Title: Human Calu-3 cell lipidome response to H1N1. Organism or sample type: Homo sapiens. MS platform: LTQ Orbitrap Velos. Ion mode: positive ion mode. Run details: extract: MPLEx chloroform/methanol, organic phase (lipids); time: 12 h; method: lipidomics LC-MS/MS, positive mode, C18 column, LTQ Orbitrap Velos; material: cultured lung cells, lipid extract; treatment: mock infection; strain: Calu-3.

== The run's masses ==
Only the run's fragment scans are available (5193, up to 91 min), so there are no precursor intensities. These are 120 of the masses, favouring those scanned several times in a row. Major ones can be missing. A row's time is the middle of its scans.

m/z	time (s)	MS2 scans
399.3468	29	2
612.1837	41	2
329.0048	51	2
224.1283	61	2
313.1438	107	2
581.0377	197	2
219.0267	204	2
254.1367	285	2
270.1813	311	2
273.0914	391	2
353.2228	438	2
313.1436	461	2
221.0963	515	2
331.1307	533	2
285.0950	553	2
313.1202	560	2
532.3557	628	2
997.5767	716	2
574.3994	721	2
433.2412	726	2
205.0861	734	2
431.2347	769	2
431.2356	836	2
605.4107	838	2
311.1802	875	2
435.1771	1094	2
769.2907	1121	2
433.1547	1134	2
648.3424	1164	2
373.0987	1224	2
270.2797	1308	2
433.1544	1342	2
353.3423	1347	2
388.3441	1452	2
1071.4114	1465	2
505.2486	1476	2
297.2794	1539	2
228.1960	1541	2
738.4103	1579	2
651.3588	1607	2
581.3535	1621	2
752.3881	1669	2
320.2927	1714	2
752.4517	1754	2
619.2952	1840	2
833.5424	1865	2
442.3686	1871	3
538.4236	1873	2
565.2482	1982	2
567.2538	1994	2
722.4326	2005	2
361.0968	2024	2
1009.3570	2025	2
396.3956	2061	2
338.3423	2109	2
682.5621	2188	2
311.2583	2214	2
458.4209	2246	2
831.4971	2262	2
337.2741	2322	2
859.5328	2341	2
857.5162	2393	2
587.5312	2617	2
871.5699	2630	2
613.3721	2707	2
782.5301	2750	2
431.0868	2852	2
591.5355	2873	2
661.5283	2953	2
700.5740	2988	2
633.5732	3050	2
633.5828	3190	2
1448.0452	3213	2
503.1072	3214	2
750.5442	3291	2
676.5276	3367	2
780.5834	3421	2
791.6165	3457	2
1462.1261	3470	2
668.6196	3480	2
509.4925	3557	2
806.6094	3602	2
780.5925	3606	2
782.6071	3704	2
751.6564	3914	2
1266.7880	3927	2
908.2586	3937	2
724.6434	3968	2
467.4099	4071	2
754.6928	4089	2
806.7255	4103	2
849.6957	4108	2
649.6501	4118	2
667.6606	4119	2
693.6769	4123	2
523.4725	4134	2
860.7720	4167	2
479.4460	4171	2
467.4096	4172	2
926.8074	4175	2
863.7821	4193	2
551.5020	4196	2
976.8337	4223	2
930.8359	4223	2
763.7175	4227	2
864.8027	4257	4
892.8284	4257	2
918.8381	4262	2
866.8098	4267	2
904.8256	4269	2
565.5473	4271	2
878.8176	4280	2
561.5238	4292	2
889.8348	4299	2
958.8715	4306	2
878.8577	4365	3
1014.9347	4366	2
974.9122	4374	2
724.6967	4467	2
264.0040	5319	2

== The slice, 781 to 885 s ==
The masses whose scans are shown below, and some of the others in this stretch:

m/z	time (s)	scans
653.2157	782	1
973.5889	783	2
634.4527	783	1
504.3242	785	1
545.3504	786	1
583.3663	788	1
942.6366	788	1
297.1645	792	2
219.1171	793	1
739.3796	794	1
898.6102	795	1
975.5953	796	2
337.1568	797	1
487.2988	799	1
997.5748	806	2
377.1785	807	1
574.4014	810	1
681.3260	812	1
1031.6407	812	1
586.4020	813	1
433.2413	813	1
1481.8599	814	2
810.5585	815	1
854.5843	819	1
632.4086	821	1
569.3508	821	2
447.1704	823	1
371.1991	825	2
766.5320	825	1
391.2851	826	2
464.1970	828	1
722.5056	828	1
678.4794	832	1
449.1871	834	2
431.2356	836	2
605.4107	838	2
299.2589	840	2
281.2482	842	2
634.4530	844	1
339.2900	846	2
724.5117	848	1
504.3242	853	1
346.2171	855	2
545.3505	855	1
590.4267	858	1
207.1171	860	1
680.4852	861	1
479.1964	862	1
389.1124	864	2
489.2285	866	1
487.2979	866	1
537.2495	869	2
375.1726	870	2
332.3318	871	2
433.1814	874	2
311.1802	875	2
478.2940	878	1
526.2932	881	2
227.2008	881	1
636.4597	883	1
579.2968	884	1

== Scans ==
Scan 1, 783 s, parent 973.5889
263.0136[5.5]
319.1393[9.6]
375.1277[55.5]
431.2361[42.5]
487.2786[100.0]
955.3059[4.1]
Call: Tentative composition C58H87O8P2+. A better scan would help confirm this. Estimated probability 0.82.

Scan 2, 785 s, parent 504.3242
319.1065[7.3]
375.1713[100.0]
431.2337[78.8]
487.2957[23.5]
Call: Assigned ions: 487.2957 C29H44O4P+, 431.2337 C25H36O4P+, 375.1713 C21H28O4P+. Tentative composition C29H47NO4P+. Estimated probability 0.59.
Possible structures for C29H43O4P [M+NH4]+ (probability): CC(C)(C)c1cc2c(c(C(C)(C)C)c1)OP(=O)(O)Oc1c(cc(C(C)(C)C)cc1C(C)(C)C)C2: 0.38 | other: 0.62

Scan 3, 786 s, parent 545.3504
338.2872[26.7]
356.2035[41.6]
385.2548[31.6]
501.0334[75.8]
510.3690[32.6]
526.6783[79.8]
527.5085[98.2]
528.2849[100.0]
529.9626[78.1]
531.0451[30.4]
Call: Tentative composition C31H50N2O4P+. Another ion of the same compound would help confirm this. Some main peaks are unassigned, so the spectrum may be mixed.

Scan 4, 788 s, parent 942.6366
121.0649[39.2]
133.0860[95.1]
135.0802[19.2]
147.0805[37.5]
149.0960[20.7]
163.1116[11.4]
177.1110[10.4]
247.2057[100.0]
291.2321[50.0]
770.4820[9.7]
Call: Assigned ions: 247.2057 C17H27O+, 133.0860 C6H13O3+. [M+NH4]+ of C47H88O17; a weak lead is CCCCCCCCCc1ccc(OCCOCCOCCOCCOCCOCCOCCOCCOCCOCCOCCOCCOCCOCCOCCOCCO)cc1 or something close to it. Estimated probability 0.50.
Possible structures for C47H88O17 [M+NH4]+ (probability): CCCCCCCCCc1ccc(OCCOCCOCCOCCOCCOCCOCCOCCOCCOCCOCCOCCOCCOCCOCCOCCO)cc1: 0.13 | CCCCCC(C)(CC)c1ccc(OCCOCCOCCOCCOCCOCCOCCOCCOCCOCCOCCOCCOCCOCCOCCOCCO)cc1: 0.05 | CCCCCCC(C)(C)c1ccc(OCCOCCOCCOCCOCCOCCOCCOCCOCCOCCOCCOCCOCCOCCOCCOCCO)cc1: 0.04 | CCCC(C)(CC(C)C)c1ccc(OCCOCCOCCOCCOCCOCCOCCOCCOCCOCCOCCOCCOCCOCCOCCOCCO)cc1: 0.03 | other: 0.75

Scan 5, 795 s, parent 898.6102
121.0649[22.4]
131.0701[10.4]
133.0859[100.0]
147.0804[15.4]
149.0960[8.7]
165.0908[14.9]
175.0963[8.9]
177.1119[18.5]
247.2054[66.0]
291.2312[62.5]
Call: Assigned product ions: 291.2312 C19H31O2+, 247.2054 C17H27O+, 133.0859 C6H13O3+. [M+NH4]+ of C45H84O16; a weak lead is CCCCCCCCCc1ccc(OCCOCCOCCOCCOCCOCCOCCOCCOCCOCCOCCOCCOCCOCCOCCO)cc1 or something close to it. Estimated probability 0.52.
Possible structures for C45H84O16 [M+NH4]+ (probability): CCCCCCCCCc1ccc(OCCOCCOCCOCCOCCOCCOCCOCCOCCOCCOCCOCCOCCOCCOCCO)cc1: 0.17 | CCCCCC(C)(CC)c1ccc(OCCOCCOCCOCCOCCOCCOCCOCCOCCOCCOCCOCCOCCOCCOCCO)cc1: 0.04 | other: 0.79

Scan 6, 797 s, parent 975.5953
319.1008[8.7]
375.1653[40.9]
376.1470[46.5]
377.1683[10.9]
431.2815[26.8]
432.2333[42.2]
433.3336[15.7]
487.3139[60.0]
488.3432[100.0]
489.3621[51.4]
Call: Tentative composition C58H87O8P2+. The selected precursor is its M+2 isotope peak. Estimated probability 0.68.

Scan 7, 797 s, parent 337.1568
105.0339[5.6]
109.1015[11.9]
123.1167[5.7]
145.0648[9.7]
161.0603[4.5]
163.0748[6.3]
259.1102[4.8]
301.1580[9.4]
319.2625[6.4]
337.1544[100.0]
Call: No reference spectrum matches. No formula scored well. Precursor loses C6H6 to 259.1102. Small ions: 123.1167 C9H15+, 109.1015 C8H13+.

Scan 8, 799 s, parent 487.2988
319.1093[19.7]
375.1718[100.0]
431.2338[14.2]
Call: Peaks explained: 431.2338 C25H36O4P+, 375.1718 C21H28O4P+, 319.1093 C17H20O4P+. Ion C29H44O4P+, likely [M+H]+ of C29H43O4P; structure open. Estimated probability 0.94.
Possible structures for C29H43O4P [M+H]+ (probability): CC(C)(C)c1cc2c(c(C(C)(C)C)c1)OP(=O)(O)Oc1c(cc(C(C)(C)C)cc1C(C)(C)C)C2: 0.48 | CC(C)(C)c1ccc2c(C(C)(C)C)c1Cc1c(C(C)(C)C)ccc(c1C(C)(C)C)OP(=O)(O)O2: 0.04 | COP1(=O)Oc2c(cc(C(C)(C)C)cc2C(C)(C)C)-c2cc(C(C)(C)C)cc(C(C)(C)C)c2O1: 0.04 | CC(C)(C)c1cc2c(c(C(C)(C)C)c1)Cc1c(cc(C(C)(C)C)cc1C(C)(C)C)OP(=O)(O)O2: 0.04 | other: 0.40

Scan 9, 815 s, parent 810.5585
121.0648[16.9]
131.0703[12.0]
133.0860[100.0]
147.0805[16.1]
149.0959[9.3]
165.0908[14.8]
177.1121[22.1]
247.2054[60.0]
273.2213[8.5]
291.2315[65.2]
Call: Fragments: 291.2315 C19H31O2+, 133.0860 C6H13O3+. [M+NH4]+ of C41H76O14; a weak lead is CCCCCCCCCc1ccc(OCCOCCOCCOCCOCCOCCOCCOCCOCCOCCOCCOCCOCCO)cc1 or something close to it. Estimated probability 0.53. Likely class: Phenol ethers.
Possible structures for C41H76O14 [M+NH4]+ (probability): CCCCCCCCCc1ccc(OCCOCCOCCOCCOCCOCCOCCOCCOCCOCCOCCOCCOCCO)cc1: 0.38 | CCC(C)CCC(CC)c1ccc(OCCOCCOCCOCCOCCOCCOCCOCCOCCOCCOCCOCCOCCO)cc1: 0.06 | CCCCCCC(C)(C)c1ccc(OCCOCCOCCOCCOCCOCCOCCOCCOCCOCCOCCOCCOCCO)cc1: 0.05 | CCCCCC(C)(CC)c1ccc(OCCOCCOCCOCCOCCOCCOCCOCCOCCOCCOCCOCCOCCO)cc1: 0.04 | other: 0.47

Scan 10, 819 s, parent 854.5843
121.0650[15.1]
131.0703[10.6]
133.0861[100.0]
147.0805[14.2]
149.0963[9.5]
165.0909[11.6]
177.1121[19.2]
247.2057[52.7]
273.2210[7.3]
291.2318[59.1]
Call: Fragments: 291.2318 C19H31O2+, 247.2057 C17H27O+, 177.1121 C8H17O4+, 133.0861 C6H13O3+. [M+NH4]+ of C43H80O15; a weak lead is CCCCCCCCCc1ccc(OCCOCCOCCOCCOCCOCCOCCOCCOCCOCCOCCOCCOCCOCCO)cc1 or something close to it. Estimated probability 0.52.
Possible structures for C43H80O15 [M+NH4]+ (probability): CCCCCCCCCc1ccc(OCCOCCOCCOCCOCCOCCOCCOCCOCCOCCOCCOCCOCCOCCO)cc1: 0.12 | CCC(C)CCC(CC)c1ccc(OCCOCCOCCOCCOCCOCCOCCOCCOCCOCCOCCOCCOCCOCCO)cc1: 0.04 | CCCCCCC(C)(C)c1ccc(OCCOCCOCCOCCOCCOCCOCCOCCOCCOCCOCCOCCOCCOCCO)cc1: 0.03 | other: 0.81

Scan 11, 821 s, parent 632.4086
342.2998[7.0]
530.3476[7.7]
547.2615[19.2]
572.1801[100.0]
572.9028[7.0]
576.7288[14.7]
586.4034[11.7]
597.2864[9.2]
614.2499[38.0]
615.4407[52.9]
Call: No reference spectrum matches. No formula scored well. Precursor loses CH2O2 to 586.4034.

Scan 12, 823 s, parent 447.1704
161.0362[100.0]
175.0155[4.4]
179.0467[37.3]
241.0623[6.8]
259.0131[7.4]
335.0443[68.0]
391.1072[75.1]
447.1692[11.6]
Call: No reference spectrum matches. Tentative formulas, best first: C20H33O7P2+ 0.39. Precursor loses C4H8 to 391.1072.

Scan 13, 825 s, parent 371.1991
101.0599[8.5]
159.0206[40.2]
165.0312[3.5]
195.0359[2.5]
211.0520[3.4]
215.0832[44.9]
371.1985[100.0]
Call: Likely metal adduct ion. Estimated probability 0.51.

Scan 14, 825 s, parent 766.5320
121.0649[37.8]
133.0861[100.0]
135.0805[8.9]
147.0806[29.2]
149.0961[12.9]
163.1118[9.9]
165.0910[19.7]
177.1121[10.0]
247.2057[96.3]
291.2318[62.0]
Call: Assigned ions: 247.2057 C17H27O+, 133.0861 C6H13O3+. [M+NH4]+ of C39H72O13; a weak lead is CCCCCCCCCc1ccc(OCCOCCOCCOCCOCCOCCOCCOCCOCCOCCOCCOCCO)cc1 or something close to it. Estimated probability 0.52. Likely class: Phenol ethers.
Possible structures for C39H72O13 [M+NH4]+ (probability): CCCCCCCCCc1ccc(OCCOCCOCCOCCOCCOCCOCCOCCOCCOCCOCCOCCO)cc1: 0.36 | CCC(C)CCC(CC)c1ccc(OCCOCCOCCOCCOCCOCCOCCOCCOCCOCCOCCOCCO)cc1: 0.04 | CCCCCCC(C)(C)c1ccc(OCCOCCOCCOCCOCCOCCOCCOCCOCCOCCOCCOCCO)cc1: 0.03 | other: 0.57

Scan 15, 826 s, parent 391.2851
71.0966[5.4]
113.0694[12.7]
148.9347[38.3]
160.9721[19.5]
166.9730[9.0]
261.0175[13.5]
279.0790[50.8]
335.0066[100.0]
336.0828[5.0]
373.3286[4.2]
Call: Tentative composition C24H39O4+. A better scan would help confirm this. Some main peaks are unassigned, so the spectrum may be mixed.

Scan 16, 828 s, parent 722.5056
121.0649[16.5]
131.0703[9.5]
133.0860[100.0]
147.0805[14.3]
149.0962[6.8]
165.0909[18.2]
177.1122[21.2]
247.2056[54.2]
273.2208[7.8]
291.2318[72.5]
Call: Fragments: 291.2318 C19H31O2+, 133.0860 C6H13O3+. [M+NH4]+ of C37H68O12; a weak lead is CCCCCCCCCc1ccc(OCCOCCOCCOCCOCCOCCOCCOCCOCCOCCOCCO)cc1 or something close to it. Estimated probability 0.53. Likely class: Phenol ethers.
Possible structures for C37H68O12 [M+NH4]+ (probability): CCCCCCCCCc1ccc(OCCOCCOCCOCCOCCOCCOCCOCCOCCOCCOCCO)cc1: 0.34 | CCCCCCC(C)(C)c1ccc(OCCOCCOCCOCCOCCOCCOCCOCCOCCOCCOCCO)cc1: 0.05 | CCC(C)CCC(CC)c1ccc(OCCOCCOCCOCCOCCOCCOCCOCCOCCOCCOCCO)cc1: 0.05 | CCCCCC(C)(CC)c1ccc(OCCOCCOCCOCCOCCOCCOCCOCCOCCOCCOCCO)cc1: 0.04 | other: 0.52

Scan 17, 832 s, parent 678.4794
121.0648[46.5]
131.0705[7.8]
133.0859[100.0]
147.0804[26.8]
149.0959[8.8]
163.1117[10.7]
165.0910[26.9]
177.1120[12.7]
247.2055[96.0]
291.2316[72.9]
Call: Fragment formulas: 291.2316 C19H31O2+, 247.2055 C17H27O+, 165.0910 C10H13O2+, 147.0804 C10H11O+, 133.0859 C6H13O3+, 121.0648 C8H9O+. [M+NH4]+ of C35H64O11; a weak lead is CCCCCCCCCc1ccc(OCCOCCOCCOCCOCCOCCOCCOCCOCCOCCO)cc1 or something close to it. Estimated probability 0.52. Likely class: Phenol ethers.
Possible structures for C35H64O11 [M+NH4]+ (probability): CCCCCCCCCc1ccc(OCCOCCOCCOCCOCCOCCOCCOCCOCCOCCO)cc1: 0.27 | CC(C)CC(C)CC(C)c1ccc(OCCOCCOCCOCCOCCOCCOCCOCCOCCOCCO)cc1: 0.06 | CCC(C)CCC(CC)c1ccc(OCCOCCOCCOCCOCCOCCOCCOCCOCCOCCO)cc1: 0.06 | CCCCCCC(C)(C)c1ccc(OCCOCCOCCOCCOCCOCCOCCOCCOCCOCCO)cc1: 0.04 | CC(C)CCCCCCc1ccc(OCCOCCOCCOCCOCCOCCOCCOCCOCCOCCO)cc1: 0.03 | other: 0.54

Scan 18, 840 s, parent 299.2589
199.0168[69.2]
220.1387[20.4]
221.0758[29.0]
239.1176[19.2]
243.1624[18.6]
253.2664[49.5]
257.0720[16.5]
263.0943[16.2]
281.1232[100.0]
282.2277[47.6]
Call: Tentative composition C18H35O3+. A better scan would help confirm this. Some main peaks are unassigned, so the spectrum may be mixed.

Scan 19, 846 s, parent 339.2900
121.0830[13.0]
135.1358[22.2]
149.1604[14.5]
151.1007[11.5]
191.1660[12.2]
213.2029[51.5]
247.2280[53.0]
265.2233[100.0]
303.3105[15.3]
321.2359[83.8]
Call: Ion formula C21H39O3+; adduct and structure open. A better scan would help confirm this.

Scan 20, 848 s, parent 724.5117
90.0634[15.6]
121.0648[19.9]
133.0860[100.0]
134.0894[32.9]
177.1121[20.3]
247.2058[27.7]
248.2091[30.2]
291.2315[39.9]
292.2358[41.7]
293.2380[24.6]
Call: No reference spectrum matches. No formula scored well. Small ions: 133.0860 C6H13O3+, 121.0648 C8H9O+. Possible markers: 133.0860 (polyethylene glycol unit).

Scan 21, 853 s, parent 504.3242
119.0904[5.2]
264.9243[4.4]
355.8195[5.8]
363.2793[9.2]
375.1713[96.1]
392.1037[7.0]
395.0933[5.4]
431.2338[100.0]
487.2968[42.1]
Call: Assigned product ions: 487.2968 C29H44O4P+, 431.2338 C25H36O4P+, 375.1713 C21H28O4P+. Tentative composition C29H47NO4P+. Estimated probability 0.59.
Possible structures for C29H43O4P [M+NH4]+ (probability): CC(C)(C)c1cc2c(c(C(C)(C)C)c1)OP(=O)(O)Oc1c(cc(C(C)(C)C)cc1C(C)(C)C)C2: 0.37 | other: 0.63

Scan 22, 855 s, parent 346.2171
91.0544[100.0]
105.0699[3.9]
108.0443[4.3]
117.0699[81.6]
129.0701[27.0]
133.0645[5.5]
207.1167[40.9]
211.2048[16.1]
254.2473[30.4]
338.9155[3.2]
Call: Assigned ions: 207.1167 C16H15+, 129.0701 C10H9+, 117.0699 C9H9+, 91.0544 C7H7+. Tentative composition C24H28NO+. Estimated probability 0.60.

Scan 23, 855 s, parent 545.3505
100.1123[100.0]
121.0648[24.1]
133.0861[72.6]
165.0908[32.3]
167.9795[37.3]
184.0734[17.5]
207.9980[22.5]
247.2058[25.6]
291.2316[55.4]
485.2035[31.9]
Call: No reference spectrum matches. No formula scored well. Small ions: 133.0861 C6H13O3+, 121.0648 C8H9O+, 100.1123 C6H14N+. Possible markers: 133.0861 (polyethylene glycol unit).

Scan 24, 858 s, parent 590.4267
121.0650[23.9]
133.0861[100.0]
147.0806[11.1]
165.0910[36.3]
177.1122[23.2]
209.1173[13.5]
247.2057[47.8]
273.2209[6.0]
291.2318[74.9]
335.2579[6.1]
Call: Assigned ions: 291.2318 C19H31O2+, 247.2057 C17H27O+. [M+NH4]+ of C31H56O9; a weak lead is CCCCCCCCCc1ccc(OCCOCCOCCOCCOCCOCCOCCOCCO)cc1 or something close to it. Estimated probability 0.52.
Possible structures for C31H56O9 [M+NH4]+ (probability): CCCCCCCCCc1ccc(OCCOCCOCCOCCOCCOCCOCCOCCO)cc1: 0.32 | CCCCCCC(C)(C)c1ccc(OCCOCCOCCOCCOCCOCCOCCOCCO)cc1: 0.06 | CCC(C)CCC(CC)c1ccc(OCCOCCOCCOCCOCCOCCOCCOCCO)cc1: 0.04 | CCCCC(CCCC)c1ccc(OCCOCCOCCOCCOCCOCCOCCOCCO)cc1: 0.04 | CCCCCC(C)(CC)c1ccc(OCCOCCOCCOCCOCCOCCOCCOCCO)cc1: 0.03 | other: 0.51

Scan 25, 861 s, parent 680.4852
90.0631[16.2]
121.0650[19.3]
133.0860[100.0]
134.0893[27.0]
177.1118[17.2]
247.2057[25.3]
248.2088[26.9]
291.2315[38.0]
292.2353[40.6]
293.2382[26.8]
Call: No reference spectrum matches. No formula scored well. Small ions: 133.0860 C6H13O3+, 121.0650 C8H9O+. Possible markers: 133.0860 (polyethylene glycol unit).

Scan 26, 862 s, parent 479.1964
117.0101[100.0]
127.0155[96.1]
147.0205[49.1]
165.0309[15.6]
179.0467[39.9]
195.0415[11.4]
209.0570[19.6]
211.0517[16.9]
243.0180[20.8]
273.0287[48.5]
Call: Assigned ions: 273.0287 C7H15O7P2+, 243.0180 C6H13O6P2+, 209.0570 C7H14O5P+, 179.0467 C6H12O4P+, 147.0205 C5H8O3P+, 127.0155 C2H8O4P+. Ion C21H37O8P2+, likely [M+H]+ of C21H36O8P2; structure open. Estimated probability 0.80.
Possible structures for C21H36O8P2 [M+H]+ (probability): COP(=O)(OC)OCC1(CO)COP(Oc2ccc(C(C)(C)C)cc2C(C)(C)C)OC1 (in silico): 0.13 | other: 0.87

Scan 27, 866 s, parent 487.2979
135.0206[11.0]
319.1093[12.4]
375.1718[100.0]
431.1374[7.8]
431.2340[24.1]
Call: Ion C29H44O4P+, likely [M+H]+ of C29H43O4P; structure open. Estimated probability 0.90. Likely class: Organic phosphoric acids and derivatives.
Possible structures for C29H43O4P [M+H]+ (probability): CC(C)(C)c1cc2c(c(C(C)(C)C)c1)OP(=O)(O)Oc1c(cc(C(C)(C)C)cc1C(C)(C)C)C2: 0.46 | CC(C)(C)c1ccc2c(C(C)(C)C)c1Cc1c(C(C)(C)C)ccc(c1C(C)(C)C)OP(=O)(O)O2: 0.04 | COP1(=O)Oc2c(cc(C(C)(C)C)cc2C(C)(C)C)-c2cc(C(C)(C)C)cc(C(C)(C)C)c2O1: 0.04 | CC(C)(C)c1cc2c(c(C(C)(C)C)c1)Cc1c(cc(C(C)(C)C)cc1C(C)(C)C)OP(=O)(O)O2: 0.04 | other: 0.42

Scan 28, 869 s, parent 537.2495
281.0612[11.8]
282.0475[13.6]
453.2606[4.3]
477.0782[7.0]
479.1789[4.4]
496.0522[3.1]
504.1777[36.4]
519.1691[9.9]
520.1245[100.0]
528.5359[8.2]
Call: Likely siloxane background ion. A better scan would help confirm this. Estimated probability 0.93.

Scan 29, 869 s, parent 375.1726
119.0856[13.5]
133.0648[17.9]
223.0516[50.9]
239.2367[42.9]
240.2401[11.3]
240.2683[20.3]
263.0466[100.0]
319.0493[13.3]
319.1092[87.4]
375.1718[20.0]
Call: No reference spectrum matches. Tentative formulas, best first: C21H28O4P+ 0.35. Precursor loses C4H8 to 319.1092. Small ions: 119.0856 C9H11+.

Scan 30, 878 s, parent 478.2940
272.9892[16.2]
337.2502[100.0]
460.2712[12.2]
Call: Tentative composition C23H45NO7P+. A better scan would help confirm this. Estimated probability 0.78.

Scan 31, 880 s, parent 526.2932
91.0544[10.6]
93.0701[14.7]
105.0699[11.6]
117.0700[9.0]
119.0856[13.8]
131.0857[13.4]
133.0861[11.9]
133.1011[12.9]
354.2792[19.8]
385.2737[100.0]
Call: Assigned product ions: 385.2737 C25H37O3+, 354.2792 C24H36NO+. Level 3: LPE 22:6 | C27H44NO7P | [M+H]+. Double-bond position and branching are not determined.

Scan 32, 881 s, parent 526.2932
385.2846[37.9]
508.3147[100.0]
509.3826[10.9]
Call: Tentative composition C27H45NO7P+. Some main peaks are unassigned, so the spectrum may be mixed.

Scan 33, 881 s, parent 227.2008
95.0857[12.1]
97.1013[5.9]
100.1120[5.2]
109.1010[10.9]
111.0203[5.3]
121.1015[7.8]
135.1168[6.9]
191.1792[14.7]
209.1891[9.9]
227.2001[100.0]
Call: Fragment formulas: 191.1792 C14H23+, 109.1010 C8H13+, 95.0857 C7H11+. Ion C14H27O2+, likely [M+H]+ of C14H26O2; structure open. Estimated probability 0.88. Likely class: Lactones.
Possible structures (probability): delta-Tetradecalactone, CCCCCCCCCC1CCCC(=O)O1 as [M+H]+: 0.32 | hydroxytetradecanoate, CCCCCCCCCCCC(O)CC(=O)O as [M+H-H2O]+: 0.05 | other: 0.63

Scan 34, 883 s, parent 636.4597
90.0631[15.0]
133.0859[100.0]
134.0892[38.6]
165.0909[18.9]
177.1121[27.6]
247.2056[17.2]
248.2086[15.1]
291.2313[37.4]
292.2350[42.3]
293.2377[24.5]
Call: [M+NH4]+ of C33H60O10; a weak lead is Nonoxynol-9, CCCCCCCCCc1ccc(OCCOCCOCCOCCOCCOCCOCCOCCOCCO)cc1 or something close to it. The selected precursor is its M+2 isotope peak. Estimated probability 0.56.

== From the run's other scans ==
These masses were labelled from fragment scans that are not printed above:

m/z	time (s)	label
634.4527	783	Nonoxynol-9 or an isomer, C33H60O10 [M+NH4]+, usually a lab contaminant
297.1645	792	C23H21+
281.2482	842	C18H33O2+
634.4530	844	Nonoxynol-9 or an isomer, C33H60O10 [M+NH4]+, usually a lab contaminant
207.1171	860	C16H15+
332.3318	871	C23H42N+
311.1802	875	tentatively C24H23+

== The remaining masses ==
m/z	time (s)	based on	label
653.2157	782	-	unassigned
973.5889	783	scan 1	tentatively C58H87O8P2+
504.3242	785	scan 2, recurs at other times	tentatively C29H47NO4P+ (perhaps background, or a peak's tail)
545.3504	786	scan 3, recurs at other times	tentatively C31H50N2O4P+ (the spectrum may be mixed) (perhaps background, or a peak's tail)
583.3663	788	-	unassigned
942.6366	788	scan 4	tentatively CCCCCCCCCc1ccc(OCCOCCOCCOCCOCCOCCOCCOCCOCCOCCOCCOCCOCCOCCOCCOCCO)cc1 or an isomer, C47H88O17 [M+NH4]+, usually a lab contaminant
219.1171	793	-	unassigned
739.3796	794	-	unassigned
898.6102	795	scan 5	tentatively CCCCCCCCCc1ccc(OCCOCCOCCOCCOCCOCCOCCOCCOCCOCCOCCOCCOCCOCCOCCO)cc1 or an isomer, C45H84O16 [M+NH4]+, usually a lab contaminant
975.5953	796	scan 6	perhaps an isotope peak of C58H87O8P2+
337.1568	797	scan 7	unassigned
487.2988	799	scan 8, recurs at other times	probably C29H43O4P [M+H]+ (perhaps background, or a peak's tail)
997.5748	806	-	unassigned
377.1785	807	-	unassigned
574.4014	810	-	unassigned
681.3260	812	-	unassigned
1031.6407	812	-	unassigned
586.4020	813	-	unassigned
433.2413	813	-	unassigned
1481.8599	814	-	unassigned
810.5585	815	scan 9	tentatively CCCCCCCCCc1ccc(OCCOCCOCCOCCOCCOCCOCCOCCOCCOCCOCCOCCOCCO)cc1 or an isomer, C41H76O14 [M+NH4]+, usually a lab contaminant
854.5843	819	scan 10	tentatively CCCCCCCCCc1ccc(OCCOCCOCCOCCOCCOCCOCCOCCOCCOCCOCCOCCOCCOCCO)cc1 or an isomer, C43H80O15 [M+NH4]+, usually a lab contaminant
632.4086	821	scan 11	unassigned
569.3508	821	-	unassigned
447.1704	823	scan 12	unassigned
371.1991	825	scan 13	probably a metal adduct ion
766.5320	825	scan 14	tentatively CCCCCCCCCc1ccc(OCCOCCOCCOCCOCCOCCOCCOCCOCCOCCOCCOCCO)cc1 or an isomer, C39H72O13 [M+NH4]+, usually a lab contaminant
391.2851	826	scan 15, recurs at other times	tentatively C24H39O4+ (the spectrum may be mixed) (perhaps background, or a peak's tail)
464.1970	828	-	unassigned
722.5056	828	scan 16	tentatively CCCCCCCCCc1ccc(OCCOCCOCCOCCOCCOCCOCCOCCOCCOCCOCCO)cc1 or an isomer, C37H68O12 [M+NH4]+, usually a lab contaminant
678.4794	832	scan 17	tentatively CCCCCCCCCc1ccc(OCCOCCOCCOCCOCCOCCOCCOCCOCCOCCO)cc1 or an isomer, C35H64O11 [M+NH4]+, usually a lab contaminant
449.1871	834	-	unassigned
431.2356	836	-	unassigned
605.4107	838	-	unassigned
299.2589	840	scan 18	tentatively C18H35O3+ (the spectrum may be mixed)
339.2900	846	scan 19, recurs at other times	probably C21H39O3+ (perhaps background, or a peak's tail)
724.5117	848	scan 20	unassigned
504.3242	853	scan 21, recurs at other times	tentatively C29H47NO4P+ (perhaps background, or a peak's tail)
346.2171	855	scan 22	tentatively C24H28NO+
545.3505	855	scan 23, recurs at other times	unassigned (perhaps background, or a peak's tail)
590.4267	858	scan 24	tentatively CCCCCCCCCc1ccc(OCCOCCOCCOCCOCCOCCOCCOCCO)cc1 or an isomer, C31H56O9 [M+NH4]+, usually a lab contaminant
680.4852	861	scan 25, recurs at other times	unassigned (perhaps background, or a peak's tail)
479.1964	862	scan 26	probably C21H36O8P2 [M+H]+
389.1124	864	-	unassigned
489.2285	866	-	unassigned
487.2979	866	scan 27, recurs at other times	probably C29H43O4P [M+H]+ (perhaps background, or a peak's tail)
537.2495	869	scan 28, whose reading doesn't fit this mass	unassigned
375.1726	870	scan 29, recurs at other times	unassigned (perhaps background, or a peak's tail)
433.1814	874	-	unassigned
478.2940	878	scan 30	tentatively C23H45NO7P+
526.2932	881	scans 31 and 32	LPE 22:6, C27H44NO7P [M+H]+
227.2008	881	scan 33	probably C14H26O2 [M+H]+
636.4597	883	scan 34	perhaps an isotope peak of C33H64NO10+
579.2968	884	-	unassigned